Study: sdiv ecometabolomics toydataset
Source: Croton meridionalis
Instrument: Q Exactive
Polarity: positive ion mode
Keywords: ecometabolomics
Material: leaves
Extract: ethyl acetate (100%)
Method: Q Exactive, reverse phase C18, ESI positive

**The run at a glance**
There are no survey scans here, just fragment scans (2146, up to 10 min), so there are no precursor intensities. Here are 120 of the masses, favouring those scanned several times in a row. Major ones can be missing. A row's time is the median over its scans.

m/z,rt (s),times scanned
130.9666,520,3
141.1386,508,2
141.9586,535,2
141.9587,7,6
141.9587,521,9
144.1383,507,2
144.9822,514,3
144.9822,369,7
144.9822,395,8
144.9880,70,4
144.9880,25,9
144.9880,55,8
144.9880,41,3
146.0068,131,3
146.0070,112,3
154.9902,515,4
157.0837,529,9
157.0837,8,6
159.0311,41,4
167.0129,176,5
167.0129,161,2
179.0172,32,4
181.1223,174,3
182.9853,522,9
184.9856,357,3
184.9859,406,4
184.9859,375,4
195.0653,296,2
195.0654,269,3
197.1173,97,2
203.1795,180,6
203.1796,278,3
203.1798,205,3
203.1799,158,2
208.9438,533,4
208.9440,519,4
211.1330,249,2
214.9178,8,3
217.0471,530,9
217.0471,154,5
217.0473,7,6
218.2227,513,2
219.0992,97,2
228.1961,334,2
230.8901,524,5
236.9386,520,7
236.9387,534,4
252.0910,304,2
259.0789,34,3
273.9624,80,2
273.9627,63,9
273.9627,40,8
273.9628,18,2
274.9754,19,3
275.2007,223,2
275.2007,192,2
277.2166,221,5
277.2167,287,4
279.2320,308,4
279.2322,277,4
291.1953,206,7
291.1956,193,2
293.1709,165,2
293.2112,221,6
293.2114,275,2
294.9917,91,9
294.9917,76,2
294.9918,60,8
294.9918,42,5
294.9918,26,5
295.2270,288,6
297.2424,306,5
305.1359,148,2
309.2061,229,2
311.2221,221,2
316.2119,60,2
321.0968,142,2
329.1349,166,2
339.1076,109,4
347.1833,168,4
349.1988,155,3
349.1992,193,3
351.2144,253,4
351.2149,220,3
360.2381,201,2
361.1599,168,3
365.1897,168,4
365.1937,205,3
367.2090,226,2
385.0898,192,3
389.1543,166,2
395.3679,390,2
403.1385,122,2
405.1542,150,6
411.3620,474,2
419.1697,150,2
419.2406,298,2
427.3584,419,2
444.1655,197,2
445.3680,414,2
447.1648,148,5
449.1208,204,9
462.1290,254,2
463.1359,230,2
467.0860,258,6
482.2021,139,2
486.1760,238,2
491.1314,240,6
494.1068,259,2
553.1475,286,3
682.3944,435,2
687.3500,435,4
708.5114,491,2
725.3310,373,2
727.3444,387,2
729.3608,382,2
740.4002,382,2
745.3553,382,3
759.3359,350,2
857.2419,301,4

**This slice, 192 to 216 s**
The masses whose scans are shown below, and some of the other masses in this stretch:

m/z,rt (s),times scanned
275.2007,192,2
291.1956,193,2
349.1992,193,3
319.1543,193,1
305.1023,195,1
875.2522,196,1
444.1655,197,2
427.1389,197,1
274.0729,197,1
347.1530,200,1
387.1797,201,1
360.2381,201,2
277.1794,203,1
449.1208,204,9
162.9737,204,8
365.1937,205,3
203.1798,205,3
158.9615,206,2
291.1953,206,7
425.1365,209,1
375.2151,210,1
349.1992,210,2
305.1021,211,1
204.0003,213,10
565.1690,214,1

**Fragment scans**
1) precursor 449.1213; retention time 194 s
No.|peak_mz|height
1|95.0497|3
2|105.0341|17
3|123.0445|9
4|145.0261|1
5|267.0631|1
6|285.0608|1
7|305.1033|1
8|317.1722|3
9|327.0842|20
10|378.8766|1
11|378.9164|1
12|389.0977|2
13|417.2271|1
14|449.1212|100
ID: Likely formula C23H22O8 ([M+Na]+, ion C23H22NaO8+).
Candidates for C23H22O8 [M+Na]+, with the chance of each: HY-N2634, CC(=O)OC1C(OC(=O)c2ccccc2)C=CC(O)C1(O)COC(=O)c1ccccc1, p=18%; Uvaridacol A, CC(=O)OC1C(COC(=O)c2ccccc2)=CC(O)C(O)C1OC(=O)c1ccccc1, p=11%; Uvaridacol H, CC(=O)OC1C(O)C(OC(=O)c2ccccc2)C=CC1(O)COC(=O)c1ccccc1, p=10%; CC(=O)OC1C(OC(=O)c2ccccc2)C(COC(=O)c2ccccc2)=CC(O)C1O, p=5%; Uvarigranol E, CC(=O)OCC1(O)C(OC(=O)c2ccccc2)C=CC(OC(=O)c2ccccc2)C1O, p=4%; none of these, p=52%
Fragment ions: m/z 449.1212 precursor; m/z 327.0842 C16H16NaO6+; m/z 145.0261 C7H6NaO2+; m/z 123.0445 C7H7O2+; m/z 105.0341 C7H5O+; m/z 95.0497 C6H7O+

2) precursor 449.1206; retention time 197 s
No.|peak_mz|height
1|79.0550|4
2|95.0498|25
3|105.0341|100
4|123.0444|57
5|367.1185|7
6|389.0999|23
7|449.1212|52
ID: Likely formula C23H22O8 ([M+Na]+, ion C23H22NaO8+). Class: Benzene and substituted derivatives.
Candidates for C23H22O8 [M+Na]+, with the chance of each: HY-N2634, CC(=O)OC1C(OC(=O)c2ccccc2)C=CC(O)C1(O)COC(=O)c1ccccc1, p=18%; Uvaridacol A, CC(=O)OC1C(COC(=O)c2ccccc2)=CC(O)C(O)C1OC(=O)c1ccccc1, p=11%; Uvaridacol H, CC(=O)OC1C(O)C(OC(=O)c2ccccc2)C=CC1(O)COC(=O)c1ccccc1, p=10%; CC(=O)OC1C(OC(=O)c2ccccc2)C(COC(=O)c2ccccc2)=CC(O)C1O, p=5%; Uvarigranol E, CC(=O)OCC1(O)C(OC(=O)c2ccccc2)C=CC(OC(=O)c2ccccc2)C1O, p=4%; none of these, p=52%
Fragment ions: m/z 449.1212 precursor; m/z 389.0999 C21H18NaO6+ (loss of C2H4O2); m/z 123.0444 C7H7O2+; m/z 105.0341 C7H5O+; m/z 95.0498 C6H7O+

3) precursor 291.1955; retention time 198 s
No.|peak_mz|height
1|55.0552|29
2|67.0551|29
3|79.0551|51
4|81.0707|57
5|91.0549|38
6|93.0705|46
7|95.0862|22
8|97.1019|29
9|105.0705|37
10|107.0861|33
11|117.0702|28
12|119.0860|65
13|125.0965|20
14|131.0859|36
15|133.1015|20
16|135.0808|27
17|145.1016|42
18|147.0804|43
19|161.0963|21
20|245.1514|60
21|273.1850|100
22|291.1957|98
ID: Ion formula C18H27O3+; adduct and structure open.
Fragment ions: m/z 291.1957 precursor; m/z 273.1850 C18H25O2+ (loss of H2O); m/z 161.0963 C11H13O+; m/z 147.0804 C10H11O+; m/z 145.1016 C11H13+; m/z 135.0808 C9H11O+; m/z 133.1015 C10H13+; m/z 131.0859 C10H11+; m/z 125.0965 C8H13O+; m/z 119.0860 C9H11+; m/z 117.0702 C9H9+; m/z 107.0861 C8H11+; m/z 105.0705 C8H9+; m/z 97.1019 C7H13+; m/z 95.0862 C7H11+; m/z 93.0705 C7H9+; m/z 91.0549 C7H7+; m/z 81.0707 C6H9+; m/z 79.0551 C6H7+; m/z 67.0551 C5H7+; m/z 55.0552 C4H7+

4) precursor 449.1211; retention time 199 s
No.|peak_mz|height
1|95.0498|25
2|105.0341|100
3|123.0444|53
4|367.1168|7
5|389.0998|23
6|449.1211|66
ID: Likely formula C23H22O8 ([M+Na]+, ion C23H22NaO8+). Class: Benzene and substituted derivatives.
Candidates for C23H22O8 [M+Na]+, with the chance of each: HY-N2634, CC(=O)OC1C(OC(=O)c2ccccc2)C=CC(O)C1(O)COC(=O)c1ccccc1, p=18%; Uvaridacol A, CC(=O)OC1C(COC(=O)c2ccccc2)=CC(O)C(O)C1OC(=O)c1ccccc1, p=11%; Uvaridacol H, CC(=O)OC1C(O)C(OC(=O)c2ccccc2)C=CC1(O)COC(=O)c1ccccc1, p=10%; CC(=O)OC1C(OC(=O)c2ccccc2)C(COC(=O)c2ccccc2)=CC(O)C1O, p=5%; Uvarigranol E, CC(=O)OCC1(O)C(OC(=O)c2ccccc2)C=CC(OC(=O)c2ccccc2)C1O, p=4%; none of these, p=52%
Fragment ions: m/z 449.1211 precursor; m/z 389.0998 C21H18NaO6+ (loss of C2H4O2); m/z 367.1168 C19H20NaO6+ (loss of C4H2O2); m/z 123.0444 C7H7O2+; m/z 105.0341 C7H5O+; m/z 95.0498 C6H7O+

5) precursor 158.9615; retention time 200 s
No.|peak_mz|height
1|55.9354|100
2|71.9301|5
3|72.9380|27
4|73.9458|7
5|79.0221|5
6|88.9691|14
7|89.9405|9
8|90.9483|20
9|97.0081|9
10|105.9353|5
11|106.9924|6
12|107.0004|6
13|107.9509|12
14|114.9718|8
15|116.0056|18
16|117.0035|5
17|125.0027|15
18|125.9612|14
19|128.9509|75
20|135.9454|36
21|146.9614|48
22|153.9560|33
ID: Likely salt cluster ion.

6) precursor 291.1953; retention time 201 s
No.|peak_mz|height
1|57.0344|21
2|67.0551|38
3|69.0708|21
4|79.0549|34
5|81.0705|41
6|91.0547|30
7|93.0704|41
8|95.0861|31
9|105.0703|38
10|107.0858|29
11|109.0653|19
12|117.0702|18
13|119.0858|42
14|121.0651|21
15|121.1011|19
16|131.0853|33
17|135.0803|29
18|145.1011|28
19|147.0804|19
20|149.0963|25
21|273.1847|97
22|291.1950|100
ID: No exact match. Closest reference: FA 18:2;O3 ([M+H-2H2O]+ 293.2111), shifted by -2.0157 (-H2). Ion formula C18H27O3+. The scaffold is a hypothesis.
Fragment ions: m/z 291.1950 precursor; m/z 273.1847 C18H25O2+ (loss of H2O); m/z 149.0963 C10H13O+; m/z 147.0804 C10H11O+; m/z 145.1011 C11H13+; m/z 135.0803 C9H11O+; m/z 131.0853 C10H11+; m/z 121.1011 C9H13+; m/z 121.0651 C8H9O+; m/z 119.0858 C9H11+; m/z 117.0702 C9H9+; m/z 109.0653 C7H9O+; m/z 107.0858 C8H11+; m/z 105.0703 C8H9+; m/z 95.0861 C7H11+; m/z 93.0704 C7H9+; m/z 91.0547 C7H7+; m/z 81.0705 C6H9+; m/z 79.0549 C6H7+; m/z 69.0708 C5H9+; m/z 67.0551 C5H7+

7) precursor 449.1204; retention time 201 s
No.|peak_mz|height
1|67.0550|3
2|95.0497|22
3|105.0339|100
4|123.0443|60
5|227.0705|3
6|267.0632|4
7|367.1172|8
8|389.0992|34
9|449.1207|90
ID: Likely formula C23H22O8 ([M+Na]+, ion C23H22NaO8+). Class: Benzene and substituted derivatives.
Candidates for C23H22O8 [M+Na]+, with the chance of each: HY-N2634, CC(=O)OC1C(OC(=O)c2ccccc2)C=CC(O)C1(O)COC(=O)c1ccccc1, p=18%; Uvaridacol A, CC(=O)OC1C(COC(=O)c2ccccc2)=CC(O)C(O)C1OC(=O)c1ccccc1, p=11%; Uvaridacol H, CC(=O)OC1C(O)C(OC(=O)c2ccccc2)C=CC1(O)COC(=O)c1ccccc1, p=10%; CC(=O)OC1C(OC(=O)c2ccccc2)C(COC(=O)c2ccccc2)=CC(O)C1O, p=5%; Uvarigranol E, CC(=O)OCC1(O)C(OC(=O)c2ccccc2)C=CC(OC(=O)c2ccccc2)C1O, p=4%; none of these, p=52%
Fragment ions: m/z 449.1207 precursor; m/z 389.0992 C21H18NaO6+ (loss of C2H4O2); m/z 123.0443 C7H7O2+; m/z 105.0339 C7H5O+; m/z 95.0497 C6H7O+

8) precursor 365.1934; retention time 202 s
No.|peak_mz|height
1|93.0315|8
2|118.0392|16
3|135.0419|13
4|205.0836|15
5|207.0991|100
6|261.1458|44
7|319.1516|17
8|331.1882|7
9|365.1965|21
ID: Likely formula C18H30O6 ([M+Na]+, ion C18H30NaO6+).
Fragment ions: m/z 365.1965 precursor; m/z 319.1516 C16H24NaO5+ (loss of C2H6O); m/z 261.1458 C14H22NaO3+; m/z 207.0991 C10H16NaO3+; m/z 205.0836 C10H14NaO3+; m/z 135.0419 C6H8NaO2+; m/z 93.0315 C4H6NaO+

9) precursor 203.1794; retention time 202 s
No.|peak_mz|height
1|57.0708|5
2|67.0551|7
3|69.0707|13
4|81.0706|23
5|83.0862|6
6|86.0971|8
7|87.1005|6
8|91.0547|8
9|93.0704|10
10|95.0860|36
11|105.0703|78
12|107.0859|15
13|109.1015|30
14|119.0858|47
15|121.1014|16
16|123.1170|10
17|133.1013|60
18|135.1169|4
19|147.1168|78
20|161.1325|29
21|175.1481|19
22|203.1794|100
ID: Ion formula C15H23+; adduct and structure open.
Fragment ions: m/z 203.1794 precursor; m/z 175.1481 C13H19+ (loss of C2H4); m/z 161.1325 C12H17+ (loss of C3H6); m/z 147.1168 C11H15+ (loss of C4H8); m/z 135.1169 C10H15+ (loss of C5H8); m/z 133.1013 C10H13+ (loss of C5H10); m/z 123.1170 C9H15+ (loss of C6H8); m/z 121.1014 C9H13+ (loss of C6H10); m/z 119.0858 C9H11+ (loss of C6H12); m/z 109.1015 C8H13+ (loss of C7H10); m/z 107.0859 C8H11+ (loss of C7H12); m/z 105.0703 C8H9+ (loss of C7H14); m/z 95.0860 C7H11+; m/z 93.0704 C7H9+; m/z 91.0547 C7H7+; m/z 83.0862 C6H11+; m/z 81.0706 C6H9+; m/z 69.0707 C5H9+; m/z 67.0551 C5H7+; m/z 57.0708 C4H9+

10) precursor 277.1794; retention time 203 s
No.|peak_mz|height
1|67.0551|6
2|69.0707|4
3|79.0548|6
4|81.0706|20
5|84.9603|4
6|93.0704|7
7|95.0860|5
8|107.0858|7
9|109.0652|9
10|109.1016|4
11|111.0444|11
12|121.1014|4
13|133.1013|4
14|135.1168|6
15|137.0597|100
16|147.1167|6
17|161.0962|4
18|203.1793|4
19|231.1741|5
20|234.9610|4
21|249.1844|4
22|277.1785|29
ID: Ion formula C17H25O3+; adduct and structure open.
Fragment ions: m/z 277.1785 precursor; m/z 231.1741 C16H23O+ (loss of CH2O2); m/z 203.1793 C15H23+ (loss of C2H2O3); m/z 161.0962 C11H13O+; m/z 147.1167 C11H15+; m/z 137.0597 C8H9O2+; m/z 135.1168 C10H15+; m/z 133.1013 C10H13+; m/z 121.1014 C9H13+; m/z 111.0444 C6H7O2+; m/z 109.1016 C8H13+; m/z 109.0652 C7H9O+; m/z 107.0858 C8H11+; m/z 95.0860 C7H11+; m/z 93.0704 C7H9+; m/z 81.0706 C6H9+; m/z 79.0548 C6H7+; m/z 69.0707 C5H9+; m/z 67.0551 C5H7+

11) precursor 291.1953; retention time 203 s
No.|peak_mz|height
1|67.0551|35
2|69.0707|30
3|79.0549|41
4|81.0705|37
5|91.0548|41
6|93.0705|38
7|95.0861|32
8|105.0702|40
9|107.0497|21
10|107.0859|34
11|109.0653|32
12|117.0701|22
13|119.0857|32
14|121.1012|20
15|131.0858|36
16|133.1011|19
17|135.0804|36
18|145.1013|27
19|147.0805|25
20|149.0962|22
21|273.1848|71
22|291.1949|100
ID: Level 3: related to FA 18:4;O, with -H2 (-2.0157 Da). So [M+H]+ of C18H26O3. Most simply two fewer hydrogens (one more ring or double bond), position undetermined. Treat the relationship as a lead only.
Fragment ions: m/z 291.1949 precursor; m/z 273.1848 C18H25O2+ (loss of H2O); m/z 149.0962 C10H13O+; m/z 147.0805 C10H11O+; m/z 145.1013 C11H13+; m/z 135.0804 C9H11O+; m/z 133.1011 C10H13+; m/z 131.0858 C10H11+; m/z 121.1012 C9H13+; m/z 119.0857 C9H11+; m/z 117.0701 C9H9+; m/z 109.0653 C7H9O+; m/z 107.0859 C8H11+; m/z 107.0497 C7H7O+; m/z 105.0702 C8H9+; m/z 95.0861 C7H11+; m/z 93.0705 C7H9+; m/z 91.0548 C7H7+; m/z 81.0705 C6H9+; m/z 79.0549 C6H7+; m/z 69.0707 C5H9+; m/z 67.0551 C5H7+

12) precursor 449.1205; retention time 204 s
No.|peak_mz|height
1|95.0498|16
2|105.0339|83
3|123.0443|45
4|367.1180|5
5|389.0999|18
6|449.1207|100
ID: Likely formula C23H22O8 ([M+Na]+, ion C23H22NaO8+). Class: Benzene and substituted derivatives.
Candidates for C23H22O8 [M+Na]+, with the chance of each: HY-N2634, CC(=O)OC1C(OC(=O)c2ccccc2)C=CC(O)C1(O)COC(=O)c1ccccc1, p=18%; Uvaridacol A, CC(=O)OC1C(COC(=O)c2ccccc2)=CC(O)C(O)C1OC(=O)c1ccccc1, p=11%; Uvaridacol H, CC(=O)OC1C(O)C(OC(=O)c2ccccc2)C=CC1(O)COC(=O)c1ccccc1, p=10%; CC(=O)OC1C(OC(=O)c2ccccc2)C(COC(=O)c2ccccc2)=CC(O)C1O, p=5%; Uvarigranol E, CC(=O)OCC1(O)C(OC(=O)c2ccccc2)C=CC(OC(=O)c2ccccc2)C1O, p=4%; none of these, p=52%
Fragment ions: m/z 449.1207 precursor; m/z 389.0999 C21H18NaO6+ (loss of C2H4O2); m/z 123.0443 C7H7O2+; m/z 105.0339 C7H5O+; m/z 95.0498 C6H7O+

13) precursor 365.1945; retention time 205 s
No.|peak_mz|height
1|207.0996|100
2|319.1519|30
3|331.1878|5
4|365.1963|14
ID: Likely formula C18H30O6 ([M+Na]+, ion C18H30NaO6+).
Fragment ions: m/z 365.1963 precursor; m/z 319.1519 C16H24NaO5+ (loss of C2H6O); m/z 207.0996 C10H16NaO3+

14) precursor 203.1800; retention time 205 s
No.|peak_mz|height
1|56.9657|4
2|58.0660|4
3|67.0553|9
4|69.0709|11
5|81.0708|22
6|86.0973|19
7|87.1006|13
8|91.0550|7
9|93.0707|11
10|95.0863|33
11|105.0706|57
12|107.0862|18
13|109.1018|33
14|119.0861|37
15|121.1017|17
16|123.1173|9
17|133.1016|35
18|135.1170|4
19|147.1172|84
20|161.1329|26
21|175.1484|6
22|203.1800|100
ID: The ion is best explained as C15H23+.
Fragment ions: m/z 203.1800 precursor; m/z 175.1484 C13H19+ (loss of C2H4); m/z 161.1329 C12H17+ (loss of C3H6); m/z 147.1172 C11H15+ (loss of C4H8); m/z 135.1170 C10H15+ (loss of C5H8); m/z 133.1016 C10H13+ (loss of C5H10); m/z 123.1173 C9H15+ (loss of C6H8); m/z 121.1017 C9H13+ (loss of C6H10); m/z 119.0861 C9H11+ (loss of C6H12); m/z 109.1018 C8H13+ (loss of C7H10); m/z 107.0862 C8H11+ (loss of C7H12); m/z 105.0706 C8H9+ (loss of C7H14); m/z 95.0863 C7H11+; m/z 93.0707 C7H9+; m/z 91.0550 C7H7+; m/z 81.0708 C6H9+; m/z 69.0709 C5H9+; m/z 67.0553 C5H7+

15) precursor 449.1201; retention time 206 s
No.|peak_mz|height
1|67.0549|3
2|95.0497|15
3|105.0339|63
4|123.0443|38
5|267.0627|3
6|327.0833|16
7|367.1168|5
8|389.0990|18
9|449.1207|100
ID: Likely formula C23H22O8 ([M+Na]+, ion C23H22NaO8+). Class: Benzene and substituted derivatives.
Candidates for C23H22O8 [M+Na]+, with the chance of each: HY-N2634, CC(=O)OC1C(OC(=O)c2ccccc2)C=CC(O)C1(O)COC(=O)c1ccccc1, p=18%; Uvaridacol A, CC(=O)OC1C(COC(=O)c2ccccc2)=CC(O)C(O)C1OC(=O)c1ccccc1, p=11%; Uvaridacol H, CC(=O)OC1C(O)C(OC(=O)c2ccccc2)C=CC1(O)COC(=O)c1ccccc1, p=10%; CC(=O)OC1C(OC(=O)c2ccccc2)C(COC(=O)c2ccccc2)=CC(O)C1O, p=5%; Uvarigranol E, CC(=O)OCC1(O)C(OC(=O)c2ccccc2)C=CC(OC(=O)c2ccccc2)C1O, p=4%; none of these, p=52%
Fragment ions: m/z 449.1207 precursor; m/z 389.0990 C21H18NaO6+ (loss of C2H4O2); m/z 367.1168 C19H20NaO6+ (loss of C4H2O2); m/z 267.0627 C14H12NaO4+; m/z 123.0443 C7H7O2+; m/z 105.0339 C7H5O+; m/z 95.0497 C6H7O+; m/z 67.0549 C5H7+

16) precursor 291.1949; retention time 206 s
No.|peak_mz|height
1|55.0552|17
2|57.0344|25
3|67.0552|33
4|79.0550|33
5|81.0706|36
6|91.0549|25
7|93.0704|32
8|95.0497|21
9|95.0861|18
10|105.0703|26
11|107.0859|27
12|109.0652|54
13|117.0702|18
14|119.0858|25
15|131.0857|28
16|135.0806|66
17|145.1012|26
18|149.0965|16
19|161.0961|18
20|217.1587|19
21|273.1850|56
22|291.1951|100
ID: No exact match. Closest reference: FA 18:3;O2 ([M+H-H2O]+ 293.2111), shifted by -2.0157 (-H2). Ion formula C18H27O3+. The scaffold is a hypothesis.
Fragment ions: m/z 291.1951 precursor; m/z 273.1850 C18H25O2+ (loss of H2O); m/z 161.0961 C11H13O+; m/z 149.0965 C10H13O+; m/z 145.1012 C11H13+; m/z 135.0806 C9H11O+; m/z 131.0857 C10H11+; m/z 119.0858 C9H11+; m/z 117.0702 C9H9+; m/z 109.0652 C7H9O+; m/z 107.0859 C8H11+; m/z 105.0703 C8H9+; m/z 95.0861 C7H11+; m/z 95.0497 C6H7O+; m/z 93.0704 C7H9+; m/z 91.0549 C7H7+; m/z 81.0706 C6H9+; m/z 79.0550 C6H7+; m/z 67.0552 C5H7+; m/z 57.0344 C3H5O+; m/z 55.0552 C4H7+

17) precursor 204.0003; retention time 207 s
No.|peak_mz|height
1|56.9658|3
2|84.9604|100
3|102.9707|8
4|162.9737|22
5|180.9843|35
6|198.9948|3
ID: Likely inorganic or metal-containing ion.

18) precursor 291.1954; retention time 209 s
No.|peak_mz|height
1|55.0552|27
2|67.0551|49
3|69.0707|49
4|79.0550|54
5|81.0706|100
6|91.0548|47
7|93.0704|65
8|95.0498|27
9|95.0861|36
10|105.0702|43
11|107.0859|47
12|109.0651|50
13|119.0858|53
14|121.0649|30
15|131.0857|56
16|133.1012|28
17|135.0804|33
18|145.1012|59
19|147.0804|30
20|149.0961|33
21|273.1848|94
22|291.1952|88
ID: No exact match. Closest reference: FA 18:3;O2 ([M+H-H2O]+ 293.2111), shifted by -2.0157 (-H2). That gives C18H27O3+. The formula is firmer than the structure.
Fragment ions: m/z 291.1952 precursor; m/z 273.1848 C18H25O2+ (loss of H2O); m/z 149.0961 C10H13O+; m/z 147.0804 C10H11O+; m/z 145.1012 C11H13+; m/z 135.0804 C9H11O+; m/z 133.1012 C10H13+; m/z 131.0857 C10H11+; m/z 121.0649 C8H9O+; m/z 119.0858 C9H11+; m/z 109.0651 C7H9O+; m/z 107.0859 C8H11+; m/z 105.0702 C8H9+; m/z 95.0861 C7H11+; m/z 95.0498 C6H7O+; m/z 93.0704 C7H9+; m/z 91.0548 C7H7+; m/z 81.0706 C6H9+; m/z 79.0550 C6H7+; m/z 69.0707 C5H9+; m/z 67.0551 C5H7+; m/z 55.0552 C4H7+

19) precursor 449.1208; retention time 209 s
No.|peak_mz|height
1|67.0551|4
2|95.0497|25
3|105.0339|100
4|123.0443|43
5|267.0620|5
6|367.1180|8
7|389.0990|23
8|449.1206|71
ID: Likely formula C23H22O8 ([M+Na]+, ion C23H22NaO8+). Class: Benzene and substituted derivatives.
Candidates for C23H22O8 [M+Na]+, with the chance of each: HY-N2634, CC(=O)OC1C(OC(=O)c2ccccc2)C=CC(O)C1(O)COC(=O)c1ccccc1, p=18%; Uvaridacol A, CC(=O)OC1C(COC(=O)c2ccccc2)=CC(O)C(O)C1OC(=O)c1ccccc1, p=11%; Uvaridacol H, CC(=O)OC1C(O)C(OC(=O)c2ccccc2)C=CC1(O)COC(=O)c1ccccc1, p=10%; CC(=O)OC1C(OC(=O)c2ccccc2)C(COC(=O)c2ccccc2)=CC(O)C1O, p=5%; Uvarigranol E, CC(=O)OCC1(O)C(OC(=O)c2ccccc2)C=CC(OC(=O)c2ccccc2)C1O, p=4%; none of these, p=52%
Fragment ions: m/z 449.1206 precursor; m/z 389.0990 C21H18NaO6+ (loss of C2H4O2); m/z 123.0443 C7H7O2+; m/z 105.0339 C7H5O+; m/z 95.0497 C6H7O+

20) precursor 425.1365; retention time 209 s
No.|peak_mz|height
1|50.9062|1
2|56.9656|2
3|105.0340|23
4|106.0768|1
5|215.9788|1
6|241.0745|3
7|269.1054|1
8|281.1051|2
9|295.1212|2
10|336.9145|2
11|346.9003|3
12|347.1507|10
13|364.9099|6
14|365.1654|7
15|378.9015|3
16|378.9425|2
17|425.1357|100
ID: Likely formula C22H26O6 ([M+K]+, ion C22H26KO6+). This ion alone may not settle the call.
Fragment ions: m/z 425.1357 precursor; m/z 347.1507 C19H23O6+ (loss of C3H3K); m/z 105.0340 C7H5O+

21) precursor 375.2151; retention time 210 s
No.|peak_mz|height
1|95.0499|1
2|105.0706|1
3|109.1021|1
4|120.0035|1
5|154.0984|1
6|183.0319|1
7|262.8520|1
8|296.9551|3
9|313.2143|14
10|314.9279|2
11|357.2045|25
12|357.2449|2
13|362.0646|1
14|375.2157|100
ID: Likely formula C20H32O5 ([M+Na]+, ion C20H32NaO5+).
Candidates for C20H32O5 [M+Na]+, with the chance of each: PGI2, CCCCCC(O)C=CC1C(O)CC2OC(=CCCCC(=O)O)CC21, p=9%; Prostaglandin E2, CCCCCC(O)C=CC1C(O)CC(=O)C1CC=CCCCC(=O)O, p=8%; PGD2 (LMFA03010004), CCCCCC(O)C=CC1C(=O)CC(O)C1CC=CCCCC(=O)O, p=4%; none of these, p=79%
Fragment ions: m/z 375.2157 precursor; m/z 357.2045 C20H30NaO4+ (loss of H2O); m/z 313.2143 C19H30NaO2+ (loss of CH2O3); m/z 109.1021 C8H13+; m/z 105.0706 C8H9+; m/z 95.0499 C6H7O+

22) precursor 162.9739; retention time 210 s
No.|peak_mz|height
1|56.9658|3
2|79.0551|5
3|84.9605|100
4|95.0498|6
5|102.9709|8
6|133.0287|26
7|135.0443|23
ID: Likely calcium adduct ion: CaC3H7O3S+.

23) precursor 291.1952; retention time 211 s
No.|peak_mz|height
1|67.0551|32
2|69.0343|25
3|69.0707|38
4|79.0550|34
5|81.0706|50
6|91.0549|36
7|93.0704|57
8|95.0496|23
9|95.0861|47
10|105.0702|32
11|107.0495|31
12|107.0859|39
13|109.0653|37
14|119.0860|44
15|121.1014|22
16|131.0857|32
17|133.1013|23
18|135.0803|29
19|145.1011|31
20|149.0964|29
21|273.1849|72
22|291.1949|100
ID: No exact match. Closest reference: FA 18:3;O2 ([M+H-H2O]+ 293.2111), shifted by -2.0157 (-H2). That gives C18H27O3+. Treat the relationship as a lead only.
Fragment ions: m/z 291.1949 precursor; m/z 273.1849 C18H25O2+ (loss of H2O); m/z 149.0964 C10H13O+; m/z 145.1011 C11H13+; m/z 135.0803 C9H11O+; m/z 133.1013 C10H13+; m/z 131.0857 C10H11+; m/z 121.1014 C9H13+; m/z 119.0860 C9H11+; m/z 109.0653 C7H9O+; m/z 107.0859 C8H11+; m/z 107.0495 C7H7O+; m/z 105.0702 C8H9+; m/z 95.0861 C7H11+; m/z 95.0496 C6H7O+; m/z 93.0704 C7H9+; m/z 91.0549 C7H7+; m/z 81.0706 C6H9+; m/z 79.0550 C6H7+; m/z 69.0707 C5H9+; m/z 69.0343 C4H5O+; m/z 67.0551 C5H7+

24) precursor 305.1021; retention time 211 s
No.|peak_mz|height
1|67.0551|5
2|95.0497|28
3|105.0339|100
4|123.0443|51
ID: Ion formula C16H17O6+; adduct and structure open. Class: Benzene and substituted derivatives.
Candidates, with the chance of each: cleistodiendiol, CC(=O)OC1C=CC(O)C(O)C1=COC(=O)c1ccccc1 as [M+H]+, p=8%; CC(=O)OC1C=CC(O)C(O)C1(O)COC(=O)c1ccccc1 as [M+H-H2O]+, p=3%; CC(=O)OC1C=CC(O)C(O)(COC(=O)c2ccccc2)C1O as [M+H-H2O]+, p=3%; none of these, p=86%
Fragment ions: m/z 123.0443 C7H7O2+; m/z 105.0339 C7H5O+; m/z 95.0497 C6H7O+; m/z 67.0551 C5H7+

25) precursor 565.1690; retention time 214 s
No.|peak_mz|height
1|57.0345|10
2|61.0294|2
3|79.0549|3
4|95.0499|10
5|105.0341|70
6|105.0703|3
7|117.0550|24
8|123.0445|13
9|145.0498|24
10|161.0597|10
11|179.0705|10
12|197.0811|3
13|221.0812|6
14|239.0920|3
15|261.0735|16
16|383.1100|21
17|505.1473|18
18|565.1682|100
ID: Mass differences fit C2H4O2 to 505.1473. By mass alone: 117.0550 C5H9O3+, 95.0499 C6H7O+, 57.0345 C3H5O+. Ranked ion formulas (unconfirmed): C23H34O14P+ 0.34; C28H30NaO11+ 0.11.

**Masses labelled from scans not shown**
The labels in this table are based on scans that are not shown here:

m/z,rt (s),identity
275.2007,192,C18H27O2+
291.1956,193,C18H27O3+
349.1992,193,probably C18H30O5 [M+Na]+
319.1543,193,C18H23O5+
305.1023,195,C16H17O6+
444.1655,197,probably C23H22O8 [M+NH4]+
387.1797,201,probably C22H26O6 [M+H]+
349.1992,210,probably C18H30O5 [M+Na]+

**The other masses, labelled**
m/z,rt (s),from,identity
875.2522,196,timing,probably [2M+Na]+ of the molecule that gives 444.1655 (C23H22O8)
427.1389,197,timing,probably [M+H]+ of the molecule that gives 444.1655 (C23H22O8)
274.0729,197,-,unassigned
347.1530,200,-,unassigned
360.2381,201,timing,probably [M+NH4]+ of the molecule that gives 365.1937 (C18H30O6)
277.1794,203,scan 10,C17H25O3+
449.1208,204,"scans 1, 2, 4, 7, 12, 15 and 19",probably C23H22O8 [M+Na]+
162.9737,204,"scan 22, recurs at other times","probably a calcium adduct ion (perhaps background, or a peak's tail)"
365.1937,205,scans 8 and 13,probably C18H30O6 [M+Na]+
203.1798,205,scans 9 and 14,C15H23+
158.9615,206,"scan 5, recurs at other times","probably a salt cluster ion (perhaps background, or a peak's tail)"
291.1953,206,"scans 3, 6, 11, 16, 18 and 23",probably C18H26O3 [M+H]+
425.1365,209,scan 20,probably C22H26O6 [M+K]+
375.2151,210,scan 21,probably C20H32O5 [M+Na]+
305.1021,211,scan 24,C16H17O6+
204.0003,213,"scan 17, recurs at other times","probably an inorganic or metal-containing ion (perhaps background, or a peak's tail)"
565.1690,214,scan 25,unassigned

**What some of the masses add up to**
- At 197 s, 3 masses probably come from one molecule, C23H22O8: 444.1655 [M+NH4]+, 427.1389 [M+H]+ and 875.2522 [2M+Na]+.
- At 205 s, 2 masses probably come from one molecule, C18H30O6: 365.1937 [M+Na]+ and 360.2381 [M+NH4]+.